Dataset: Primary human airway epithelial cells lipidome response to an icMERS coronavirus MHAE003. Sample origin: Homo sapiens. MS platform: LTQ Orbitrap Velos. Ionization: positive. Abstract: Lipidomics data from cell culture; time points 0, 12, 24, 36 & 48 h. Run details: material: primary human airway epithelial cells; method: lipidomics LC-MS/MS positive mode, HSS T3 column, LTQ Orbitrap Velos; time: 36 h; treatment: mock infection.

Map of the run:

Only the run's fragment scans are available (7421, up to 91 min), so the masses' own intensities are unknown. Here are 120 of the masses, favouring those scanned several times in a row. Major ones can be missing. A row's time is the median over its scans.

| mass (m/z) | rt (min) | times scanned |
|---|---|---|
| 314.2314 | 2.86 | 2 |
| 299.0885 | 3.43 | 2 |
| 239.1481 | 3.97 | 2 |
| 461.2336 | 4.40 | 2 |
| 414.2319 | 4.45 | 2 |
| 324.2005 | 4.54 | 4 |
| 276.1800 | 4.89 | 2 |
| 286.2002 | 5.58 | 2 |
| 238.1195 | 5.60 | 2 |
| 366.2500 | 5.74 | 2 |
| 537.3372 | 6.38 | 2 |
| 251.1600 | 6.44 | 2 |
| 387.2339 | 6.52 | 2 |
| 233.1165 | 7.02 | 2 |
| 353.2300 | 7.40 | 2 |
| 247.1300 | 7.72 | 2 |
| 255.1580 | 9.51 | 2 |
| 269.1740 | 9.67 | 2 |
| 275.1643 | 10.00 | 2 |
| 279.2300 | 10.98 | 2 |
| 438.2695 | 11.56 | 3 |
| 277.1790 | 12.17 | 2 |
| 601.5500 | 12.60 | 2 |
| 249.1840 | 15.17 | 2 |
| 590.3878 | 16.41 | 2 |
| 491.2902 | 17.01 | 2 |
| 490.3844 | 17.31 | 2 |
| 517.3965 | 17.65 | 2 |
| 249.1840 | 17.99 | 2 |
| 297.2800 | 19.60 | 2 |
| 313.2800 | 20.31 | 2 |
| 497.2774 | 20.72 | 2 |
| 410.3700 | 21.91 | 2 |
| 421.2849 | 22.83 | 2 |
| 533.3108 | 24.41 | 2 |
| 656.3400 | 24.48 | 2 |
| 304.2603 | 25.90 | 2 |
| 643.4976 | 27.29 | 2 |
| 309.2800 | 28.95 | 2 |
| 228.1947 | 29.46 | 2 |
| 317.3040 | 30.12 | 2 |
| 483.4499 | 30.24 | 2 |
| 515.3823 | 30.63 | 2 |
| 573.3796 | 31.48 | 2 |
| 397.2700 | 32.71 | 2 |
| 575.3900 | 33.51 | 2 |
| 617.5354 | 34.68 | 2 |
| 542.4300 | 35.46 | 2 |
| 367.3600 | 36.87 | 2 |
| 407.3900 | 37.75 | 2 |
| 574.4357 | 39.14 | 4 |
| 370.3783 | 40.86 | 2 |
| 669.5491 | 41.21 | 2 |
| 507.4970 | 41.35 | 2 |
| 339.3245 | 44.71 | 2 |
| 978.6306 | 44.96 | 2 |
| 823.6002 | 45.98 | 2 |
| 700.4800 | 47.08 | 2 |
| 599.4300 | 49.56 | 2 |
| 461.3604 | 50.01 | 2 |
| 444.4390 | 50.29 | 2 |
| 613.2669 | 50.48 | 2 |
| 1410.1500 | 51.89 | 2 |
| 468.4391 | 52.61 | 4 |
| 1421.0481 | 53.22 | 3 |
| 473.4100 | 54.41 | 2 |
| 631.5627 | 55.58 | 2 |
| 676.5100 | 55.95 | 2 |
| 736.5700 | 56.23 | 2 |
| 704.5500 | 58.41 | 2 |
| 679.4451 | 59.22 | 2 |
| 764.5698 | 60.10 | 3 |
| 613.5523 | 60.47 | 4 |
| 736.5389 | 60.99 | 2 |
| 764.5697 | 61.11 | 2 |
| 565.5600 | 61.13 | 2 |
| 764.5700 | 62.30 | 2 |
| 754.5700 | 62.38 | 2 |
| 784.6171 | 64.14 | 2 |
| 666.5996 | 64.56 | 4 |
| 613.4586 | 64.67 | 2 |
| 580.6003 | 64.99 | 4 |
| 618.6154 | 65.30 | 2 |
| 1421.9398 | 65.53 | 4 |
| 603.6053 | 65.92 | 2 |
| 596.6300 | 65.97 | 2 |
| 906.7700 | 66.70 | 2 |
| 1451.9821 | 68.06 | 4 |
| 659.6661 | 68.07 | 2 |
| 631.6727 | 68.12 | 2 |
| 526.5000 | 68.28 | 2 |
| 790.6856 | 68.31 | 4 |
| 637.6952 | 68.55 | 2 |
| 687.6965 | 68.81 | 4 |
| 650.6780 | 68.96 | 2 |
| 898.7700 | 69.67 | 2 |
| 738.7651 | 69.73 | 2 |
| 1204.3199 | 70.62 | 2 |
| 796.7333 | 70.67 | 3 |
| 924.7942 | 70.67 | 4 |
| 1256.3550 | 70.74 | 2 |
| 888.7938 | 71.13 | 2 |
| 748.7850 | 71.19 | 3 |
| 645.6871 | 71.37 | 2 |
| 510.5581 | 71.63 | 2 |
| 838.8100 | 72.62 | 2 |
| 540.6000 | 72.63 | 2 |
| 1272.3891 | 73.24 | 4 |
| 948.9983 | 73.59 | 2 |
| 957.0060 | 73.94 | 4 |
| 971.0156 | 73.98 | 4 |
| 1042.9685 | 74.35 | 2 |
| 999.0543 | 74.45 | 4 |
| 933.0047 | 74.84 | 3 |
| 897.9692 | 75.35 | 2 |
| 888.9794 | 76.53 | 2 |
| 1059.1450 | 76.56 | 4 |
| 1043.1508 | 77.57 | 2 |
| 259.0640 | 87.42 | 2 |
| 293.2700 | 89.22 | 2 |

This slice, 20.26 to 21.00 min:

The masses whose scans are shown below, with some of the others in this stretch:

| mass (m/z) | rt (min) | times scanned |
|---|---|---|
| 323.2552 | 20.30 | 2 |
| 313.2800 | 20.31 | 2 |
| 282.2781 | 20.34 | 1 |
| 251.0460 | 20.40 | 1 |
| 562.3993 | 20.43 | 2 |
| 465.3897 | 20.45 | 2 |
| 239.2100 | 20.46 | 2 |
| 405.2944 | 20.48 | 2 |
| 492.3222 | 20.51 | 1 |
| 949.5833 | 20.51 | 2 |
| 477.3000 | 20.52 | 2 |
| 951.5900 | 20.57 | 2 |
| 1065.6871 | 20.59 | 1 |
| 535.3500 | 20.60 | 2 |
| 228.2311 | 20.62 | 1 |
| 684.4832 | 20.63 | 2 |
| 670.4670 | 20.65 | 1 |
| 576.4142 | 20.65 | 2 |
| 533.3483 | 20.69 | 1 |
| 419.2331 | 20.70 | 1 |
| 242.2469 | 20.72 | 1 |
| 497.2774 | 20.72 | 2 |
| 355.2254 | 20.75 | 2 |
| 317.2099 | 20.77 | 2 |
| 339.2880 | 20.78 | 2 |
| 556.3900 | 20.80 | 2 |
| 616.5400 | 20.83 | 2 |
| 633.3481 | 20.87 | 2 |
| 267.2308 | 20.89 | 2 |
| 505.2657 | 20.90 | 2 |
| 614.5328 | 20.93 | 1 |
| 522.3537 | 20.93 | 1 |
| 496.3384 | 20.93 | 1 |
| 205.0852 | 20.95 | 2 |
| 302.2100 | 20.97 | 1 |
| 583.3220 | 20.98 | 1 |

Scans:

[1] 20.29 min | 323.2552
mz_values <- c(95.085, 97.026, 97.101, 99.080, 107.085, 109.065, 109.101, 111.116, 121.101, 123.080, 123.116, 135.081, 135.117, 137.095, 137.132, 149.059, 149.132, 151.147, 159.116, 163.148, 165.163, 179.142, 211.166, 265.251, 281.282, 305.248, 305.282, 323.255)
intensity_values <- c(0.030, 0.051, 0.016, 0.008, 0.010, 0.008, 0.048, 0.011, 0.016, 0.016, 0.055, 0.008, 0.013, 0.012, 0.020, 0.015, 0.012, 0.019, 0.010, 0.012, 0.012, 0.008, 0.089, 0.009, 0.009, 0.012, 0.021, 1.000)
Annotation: Fragments with one fitting formula: 165.163 C12H21+, 163.148 C12H19+, 151.147 C11H19+, 123.116 C9H15+, 121.101 C9H13+, 111.116 C8H15+, 109.101 C8H13+, 107.085 C8H11+, 97.101 C7H13+, 95.085 C7H11+.

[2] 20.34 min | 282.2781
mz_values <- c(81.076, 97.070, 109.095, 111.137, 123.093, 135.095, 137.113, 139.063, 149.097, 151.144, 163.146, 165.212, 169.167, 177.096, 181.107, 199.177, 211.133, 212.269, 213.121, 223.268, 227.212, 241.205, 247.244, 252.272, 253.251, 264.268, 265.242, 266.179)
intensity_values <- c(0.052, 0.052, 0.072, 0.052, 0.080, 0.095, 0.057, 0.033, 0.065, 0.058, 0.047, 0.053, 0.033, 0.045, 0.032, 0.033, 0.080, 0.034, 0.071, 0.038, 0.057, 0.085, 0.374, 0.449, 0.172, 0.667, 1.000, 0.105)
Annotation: Likely formula C18H35NO ([M+H]+, ion C18H36NO+).

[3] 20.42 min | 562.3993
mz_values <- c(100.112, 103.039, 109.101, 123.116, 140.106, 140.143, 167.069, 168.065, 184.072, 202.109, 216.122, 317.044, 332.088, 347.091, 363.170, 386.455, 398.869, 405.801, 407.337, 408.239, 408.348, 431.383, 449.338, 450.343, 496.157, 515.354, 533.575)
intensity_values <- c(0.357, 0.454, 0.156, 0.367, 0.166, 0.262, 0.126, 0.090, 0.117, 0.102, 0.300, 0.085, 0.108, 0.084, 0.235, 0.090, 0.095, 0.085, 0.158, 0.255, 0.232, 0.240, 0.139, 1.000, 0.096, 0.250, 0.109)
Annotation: Fragments with one fitting formula: 140.143 C9H18N+, 123.116 C9H15+, 109.101 C8H13+, 103.039 C4H7O3+, 100.112 C6H14N+.

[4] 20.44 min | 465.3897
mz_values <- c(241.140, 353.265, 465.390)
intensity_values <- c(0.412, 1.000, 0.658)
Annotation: Ranked ion formulas (unconfirmed): C27H54NaO4+, score 0.13.

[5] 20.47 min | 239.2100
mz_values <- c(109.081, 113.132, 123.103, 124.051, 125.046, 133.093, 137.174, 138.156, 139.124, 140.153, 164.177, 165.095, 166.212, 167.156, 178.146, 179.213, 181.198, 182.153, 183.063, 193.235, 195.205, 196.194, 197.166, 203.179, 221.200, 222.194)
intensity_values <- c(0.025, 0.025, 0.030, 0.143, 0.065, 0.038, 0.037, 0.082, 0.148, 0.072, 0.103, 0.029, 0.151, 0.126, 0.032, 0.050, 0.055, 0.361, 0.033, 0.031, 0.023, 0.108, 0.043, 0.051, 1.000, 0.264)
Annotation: Tentative composition C14H27N2O+. (p = 0.62).
Peak formulas, by exact mass: 221.200: C14H25N2+; 182.153: C11H20NO+

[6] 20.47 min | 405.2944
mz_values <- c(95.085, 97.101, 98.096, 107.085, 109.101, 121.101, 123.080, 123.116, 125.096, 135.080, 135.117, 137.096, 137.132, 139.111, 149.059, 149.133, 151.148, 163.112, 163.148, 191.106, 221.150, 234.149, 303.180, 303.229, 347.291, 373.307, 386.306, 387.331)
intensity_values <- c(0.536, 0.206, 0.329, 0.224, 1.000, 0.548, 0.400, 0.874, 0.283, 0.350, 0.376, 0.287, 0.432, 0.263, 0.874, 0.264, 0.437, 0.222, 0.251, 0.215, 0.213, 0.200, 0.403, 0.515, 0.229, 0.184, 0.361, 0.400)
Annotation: Fragments with one fitting formula: 163.148 C12H19+, 151.148 C11H19+, 149.133 C11H17+, 137.132 C10H17+, 135.117 C10H15+, 123.116 C9H15+, 121.101 C9H13+, 109.101 C8H13+, 107.085 C8H11+, 98.096 C6H12N+, 97.101 C7H13+, 95.085 C7H11+. Ranked ion formulas (unconfirmed): C20H41N2O6+, score 0.24.

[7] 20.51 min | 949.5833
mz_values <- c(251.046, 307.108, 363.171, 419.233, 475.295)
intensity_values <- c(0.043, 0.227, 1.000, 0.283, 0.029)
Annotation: Tentative composition C56H87O8P2+. (p = 0.68).
Peak formulas, by exact mass: 251.046: C12H12O4P+

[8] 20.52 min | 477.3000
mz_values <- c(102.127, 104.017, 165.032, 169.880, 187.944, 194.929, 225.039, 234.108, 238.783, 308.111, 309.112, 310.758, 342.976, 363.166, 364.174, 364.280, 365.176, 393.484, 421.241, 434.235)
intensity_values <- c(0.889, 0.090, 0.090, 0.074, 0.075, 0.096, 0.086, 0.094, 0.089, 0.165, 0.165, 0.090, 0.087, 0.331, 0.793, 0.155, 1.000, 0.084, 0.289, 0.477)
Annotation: Losses from the precursor: C4H8 to 421.241. Fragments with one fitting formula: 102.127 C6H16N+.

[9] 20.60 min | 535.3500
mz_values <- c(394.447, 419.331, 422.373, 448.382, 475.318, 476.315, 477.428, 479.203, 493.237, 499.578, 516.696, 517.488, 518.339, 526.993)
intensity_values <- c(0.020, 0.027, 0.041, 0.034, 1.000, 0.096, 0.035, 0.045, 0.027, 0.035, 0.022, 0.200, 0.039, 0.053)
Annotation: Ranked ion formulas (unconfirmed): C33H47N2O4+, score 0.13.

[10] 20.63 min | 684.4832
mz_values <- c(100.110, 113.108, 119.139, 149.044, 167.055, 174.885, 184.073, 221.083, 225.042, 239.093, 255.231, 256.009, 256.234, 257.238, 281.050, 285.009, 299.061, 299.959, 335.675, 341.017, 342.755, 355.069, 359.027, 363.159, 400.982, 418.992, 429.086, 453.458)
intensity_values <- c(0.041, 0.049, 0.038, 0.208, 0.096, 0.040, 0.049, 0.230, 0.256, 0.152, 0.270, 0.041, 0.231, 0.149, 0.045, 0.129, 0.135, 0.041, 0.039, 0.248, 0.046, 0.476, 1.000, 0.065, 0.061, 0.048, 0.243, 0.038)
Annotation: Reads as siloxane background ion. (p = 0.95)

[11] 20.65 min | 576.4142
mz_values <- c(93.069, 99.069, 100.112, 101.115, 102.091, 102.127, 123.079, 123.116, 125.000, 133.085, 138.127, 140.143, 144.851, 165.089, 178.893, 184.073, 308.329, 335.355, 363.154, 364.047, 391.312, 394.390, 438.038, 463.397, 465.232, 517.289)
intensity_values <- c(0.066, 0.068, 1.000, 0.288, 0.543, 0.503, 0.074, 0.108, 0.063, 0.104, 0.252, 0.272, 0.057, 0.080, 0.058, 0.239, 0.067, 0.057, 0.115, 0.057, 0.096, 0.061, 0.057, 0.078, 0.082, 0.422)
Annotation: Fragments with one fitting formula: 140.143 C9H18N+, 138.127 C9H16N+, 123.116 C9H15+, 102.127 C6H16N+, 100.112 C6H14N+, 93.069 C7H9+.

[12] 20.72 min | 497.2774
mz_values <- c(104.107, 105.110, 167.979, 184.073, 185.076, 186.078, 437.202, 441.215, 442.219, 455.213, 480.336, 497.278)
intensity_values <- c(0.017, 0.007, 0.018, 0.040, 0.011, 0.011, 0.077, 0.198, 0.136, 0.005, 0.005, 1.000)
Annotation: Tentative composition C28H43NaO4P+. This ion alone may not settle the call.

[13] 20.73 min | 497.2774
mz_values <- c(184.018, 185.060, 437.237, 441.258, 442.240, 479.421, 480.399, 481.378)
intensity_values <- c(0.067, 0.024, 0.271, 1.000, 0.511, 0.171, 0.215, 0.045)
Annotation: Composition C28H43NaO4P+; not identified further. This ion alone may not settle the call.

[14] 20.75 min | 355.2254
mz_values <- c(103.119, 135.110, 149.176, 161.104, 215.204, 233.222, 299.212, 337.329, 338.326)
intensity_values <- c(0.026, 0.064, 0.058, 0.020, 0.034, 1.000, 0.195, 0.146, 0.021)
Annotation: Composition C23H31O3+; not identified further. A better scan would help confirm this. Some main peaks are unassigned, so the spectrum may be mixed.

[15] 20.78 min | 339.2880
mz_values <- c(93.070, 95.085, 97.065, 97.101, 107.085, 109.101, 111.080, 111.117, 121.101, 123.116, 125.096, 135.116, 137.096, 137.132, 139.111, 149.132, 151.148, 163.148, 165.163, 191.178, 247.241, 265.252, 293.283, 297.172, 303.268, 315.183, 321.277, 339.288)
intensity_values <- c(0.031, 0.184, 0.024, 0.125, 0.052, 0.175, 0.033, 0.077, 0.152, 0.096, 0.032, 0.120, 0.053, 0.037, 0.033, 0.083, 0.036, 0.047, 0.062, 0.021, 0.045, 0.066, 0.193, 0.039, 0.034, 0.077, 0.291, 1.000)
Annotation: Likely formula C21H38O3 ([M+H]+, ion C21H39O3+). (p = 0.74).
Peak formulas, by exact mass: 339.288: C21H39O3+ (precursor); 321.277: C21H37O2+; 303.268: C21H35O+; 293.283: C20H37O+; 265.252: C18H33O+; 247.241: C18H31+; 191.178: C14H23+; 165.163: C12H21+; 163.148: C12H19+; 151.148: C11H19+; 149.132: C11H17+; 139.111: C9H15O+; 137.132: C10H17+; 137.096: C9H13O+; 135.116: C10H15+; 125.096: C8H13O+; 123.116: C9H15+; 121.101: C9H13+; 111.117: C8H15+; 111.080: C7H11O+; 109.101: C8H13+; 107.085: C8H11+; 97.101: C7H13+; 97.065: C6H9O+; 95.085: C7H11+; 93.070: C7H9+

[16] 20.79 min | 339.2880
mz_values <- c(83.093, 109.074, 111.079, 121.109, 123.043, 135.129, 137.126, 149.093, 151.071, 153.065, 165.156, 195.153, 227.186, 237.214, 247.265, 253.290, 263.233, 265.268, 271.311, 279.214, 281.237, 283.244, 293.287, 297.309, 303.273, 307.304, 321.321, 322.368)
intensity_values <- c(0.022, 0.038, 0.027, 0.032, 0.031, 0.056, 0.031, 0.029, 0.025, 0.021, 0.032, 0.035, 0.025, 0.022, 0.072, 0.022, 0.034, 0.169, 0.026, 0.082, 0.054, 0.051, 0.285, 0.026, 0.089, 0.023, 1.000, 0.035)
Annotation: Tentative composition C21H39O3+. Some main peaks are unassigned, so the spectrum may be mixed.

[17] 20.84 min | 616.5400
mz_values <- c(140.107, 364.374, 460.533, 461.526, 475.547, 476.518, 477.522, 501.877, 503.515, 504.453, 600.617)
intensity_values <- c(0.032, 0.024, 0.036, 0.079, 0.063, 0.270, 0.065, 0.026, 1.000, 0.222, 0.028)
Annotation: Reads as inorganic or metal-containing ion. A better scan would help confirm this. (p = 0.78)

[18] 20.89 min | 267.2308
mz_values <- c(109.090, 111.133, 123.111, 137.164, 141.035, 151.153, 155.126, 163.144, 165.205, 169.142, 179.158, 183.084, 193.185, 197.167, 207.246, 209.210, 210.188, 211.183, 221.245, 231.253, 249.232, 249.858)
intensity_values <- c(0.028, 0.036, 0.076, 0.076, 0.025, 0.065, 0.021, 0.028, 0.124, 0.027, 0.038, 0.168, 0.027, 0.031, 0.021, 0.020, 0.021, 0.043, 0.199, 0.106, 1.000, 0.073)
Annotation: Tentative composition C17H31O2+. A better scan would help confirm this. Some main peaks are unassigned, so the spectrum may be mixed.

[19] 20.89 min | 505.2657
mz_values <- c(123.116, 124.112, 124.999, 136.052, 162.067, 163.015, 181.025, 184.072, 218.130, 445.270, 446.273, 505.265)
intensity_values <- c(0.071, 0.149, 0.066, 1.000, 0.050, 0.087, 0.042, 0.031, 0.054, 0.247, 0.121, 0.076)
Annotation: Fragments with one fitting formula: 124.112 C8H14N+, 123.116 C9H15+. Ranked ion formulas (unconfirmed): C23H42N2O8P+, score 0.10.

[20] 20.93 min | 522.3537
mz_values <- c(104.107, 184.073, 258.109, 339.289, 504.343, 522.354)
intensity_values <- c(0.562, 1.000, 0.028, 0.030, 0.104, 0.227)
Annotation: [M+H]+ of LPC 18:1, C26H52NO7P (rule-based lipid annotation). Double-bond position and branching are not determined.
Peak formulas, by exact mass: 522.354: C26H53NO7P+ (precursor); 504.343: C26H51NO6P+; 184.073: C5H15NO4P+; 104.107: C5H14NO+

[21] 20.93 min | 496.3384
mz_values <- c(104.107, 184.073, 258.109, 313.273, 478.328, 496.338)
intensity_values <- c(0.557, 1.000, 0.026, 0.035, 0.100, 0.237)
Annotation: LPC 16:0, C24H50NO7P, [M+H]+; lysophosphatidylcholine by its class-specific fragments.
Peak formulas, by exact mass: 496.338: C24H51NO7P+ (precursor); 478.328: C24H49NO6P+; 184.073: C5H15NO4P+; 104.107: C5H14NO+

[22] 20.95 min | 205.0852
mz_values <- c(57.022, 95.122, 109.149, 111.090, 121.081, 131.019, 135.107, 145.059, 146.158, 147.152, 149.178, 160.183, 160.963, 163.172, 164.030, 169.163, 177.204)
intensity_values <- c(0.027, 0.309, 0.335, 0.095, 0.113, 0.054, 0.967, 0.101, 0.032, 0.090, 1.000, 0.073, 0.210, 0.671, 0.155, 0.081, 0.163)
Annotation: Composition C12H13O3+; not identified further. A better scan would help confirm this. Some main peaks are unassigned, so the spectrum may be mixed.

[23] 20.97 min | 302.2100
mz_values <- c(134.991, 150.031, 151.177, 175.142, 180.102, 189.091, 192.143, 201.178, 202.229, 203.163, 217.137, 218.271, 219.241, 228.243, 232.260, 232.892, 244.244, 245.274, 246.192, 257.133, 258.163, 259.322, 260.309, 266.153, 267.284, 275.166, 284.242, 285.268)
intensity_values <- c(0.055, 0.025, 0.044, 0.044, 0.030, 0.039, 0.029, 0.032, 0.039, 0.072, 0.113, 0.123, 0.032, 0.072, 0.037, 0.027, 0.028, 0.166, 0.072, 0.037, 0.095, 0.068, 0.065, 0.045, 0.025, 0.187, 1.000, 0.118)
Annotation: Tentative composition C19H28NO2+. Some main peaks are unassigned, so the spectrum may be mixed.

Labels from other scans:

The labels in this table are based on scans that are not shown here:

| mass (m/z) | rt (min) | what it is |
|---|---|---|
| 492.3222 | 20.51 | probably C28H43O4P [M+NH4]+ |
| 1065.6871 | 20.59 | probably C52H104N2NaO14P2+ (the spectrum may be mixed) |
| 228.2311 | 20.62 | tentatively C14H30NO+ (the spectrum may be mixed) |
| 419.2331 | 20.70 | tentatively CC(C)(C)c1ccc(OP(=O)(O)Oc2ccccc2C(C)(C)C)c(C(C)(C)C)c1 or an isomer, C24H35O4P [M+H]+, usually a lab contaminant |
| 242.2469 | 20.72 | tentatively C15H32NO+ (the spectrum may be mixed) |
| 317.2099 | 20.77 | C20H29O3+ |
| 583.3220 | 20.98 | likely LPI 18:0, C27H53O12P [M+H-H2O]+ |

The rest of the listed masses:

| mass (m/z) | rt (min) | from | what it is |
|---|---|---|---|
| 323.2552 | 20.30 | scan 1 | no label |
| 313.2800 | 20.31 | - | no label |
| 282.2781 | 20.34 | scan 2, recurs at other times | probably C18H35NO [M+H]+ (perhaps background, or a peak's tail) |
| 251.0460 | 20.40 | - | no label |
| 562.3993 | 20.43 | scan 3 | no label |
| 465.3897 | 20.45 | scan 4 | no label |
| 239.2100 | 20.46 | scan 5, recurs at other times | tentatively C14H27N2O+ (perhaps background, or a peak's tail) |
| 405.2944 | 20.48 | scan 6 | no label |
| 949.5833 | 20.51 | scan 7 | tentatively C56H87O8P2+ |
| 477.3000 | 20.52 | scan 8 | no label |
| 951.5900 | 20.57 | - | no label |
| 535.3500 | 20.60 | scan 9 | no label |
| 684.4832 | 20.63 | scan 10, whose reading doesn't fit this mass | no label |
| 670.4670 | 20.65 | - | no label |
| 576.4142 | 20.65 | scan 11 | no label |
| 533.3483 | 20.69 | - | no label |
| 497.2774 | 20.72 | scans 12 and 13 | tentatively C28H43NaO4P+ |
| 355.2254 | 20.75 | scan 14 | probably C23H31O3+ (the spectrum may be mixed) |
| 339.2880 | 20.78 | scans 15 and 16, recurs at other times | probably C21H38O3 [M+H]+ (perhaps background, or a peak's tail) |
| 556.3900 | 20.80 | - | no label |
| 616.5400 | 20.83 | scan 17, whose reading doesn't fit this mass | no label |
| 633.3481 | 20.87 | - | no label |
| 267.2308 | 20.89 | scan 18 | tentatively C17H31O2+ (the spectrum may be mixed) |
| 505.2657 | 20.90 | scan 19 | no label |
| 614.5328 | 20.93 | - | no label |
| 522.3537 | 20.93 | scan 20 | LPC 18:1, C26H52NO7P [M+H]+ |
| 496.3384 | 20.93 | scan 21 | LPC 16:0, C24H50NO7P [M+H]+ |
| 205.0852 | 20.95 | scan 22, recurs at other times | probably C12H13O3+ (the spectrum may be mixed) (perhaps background, or a peak's tail) |
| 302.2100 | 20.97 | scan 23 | tentatively C19H28NO2+ (the spectrum may be mixed) |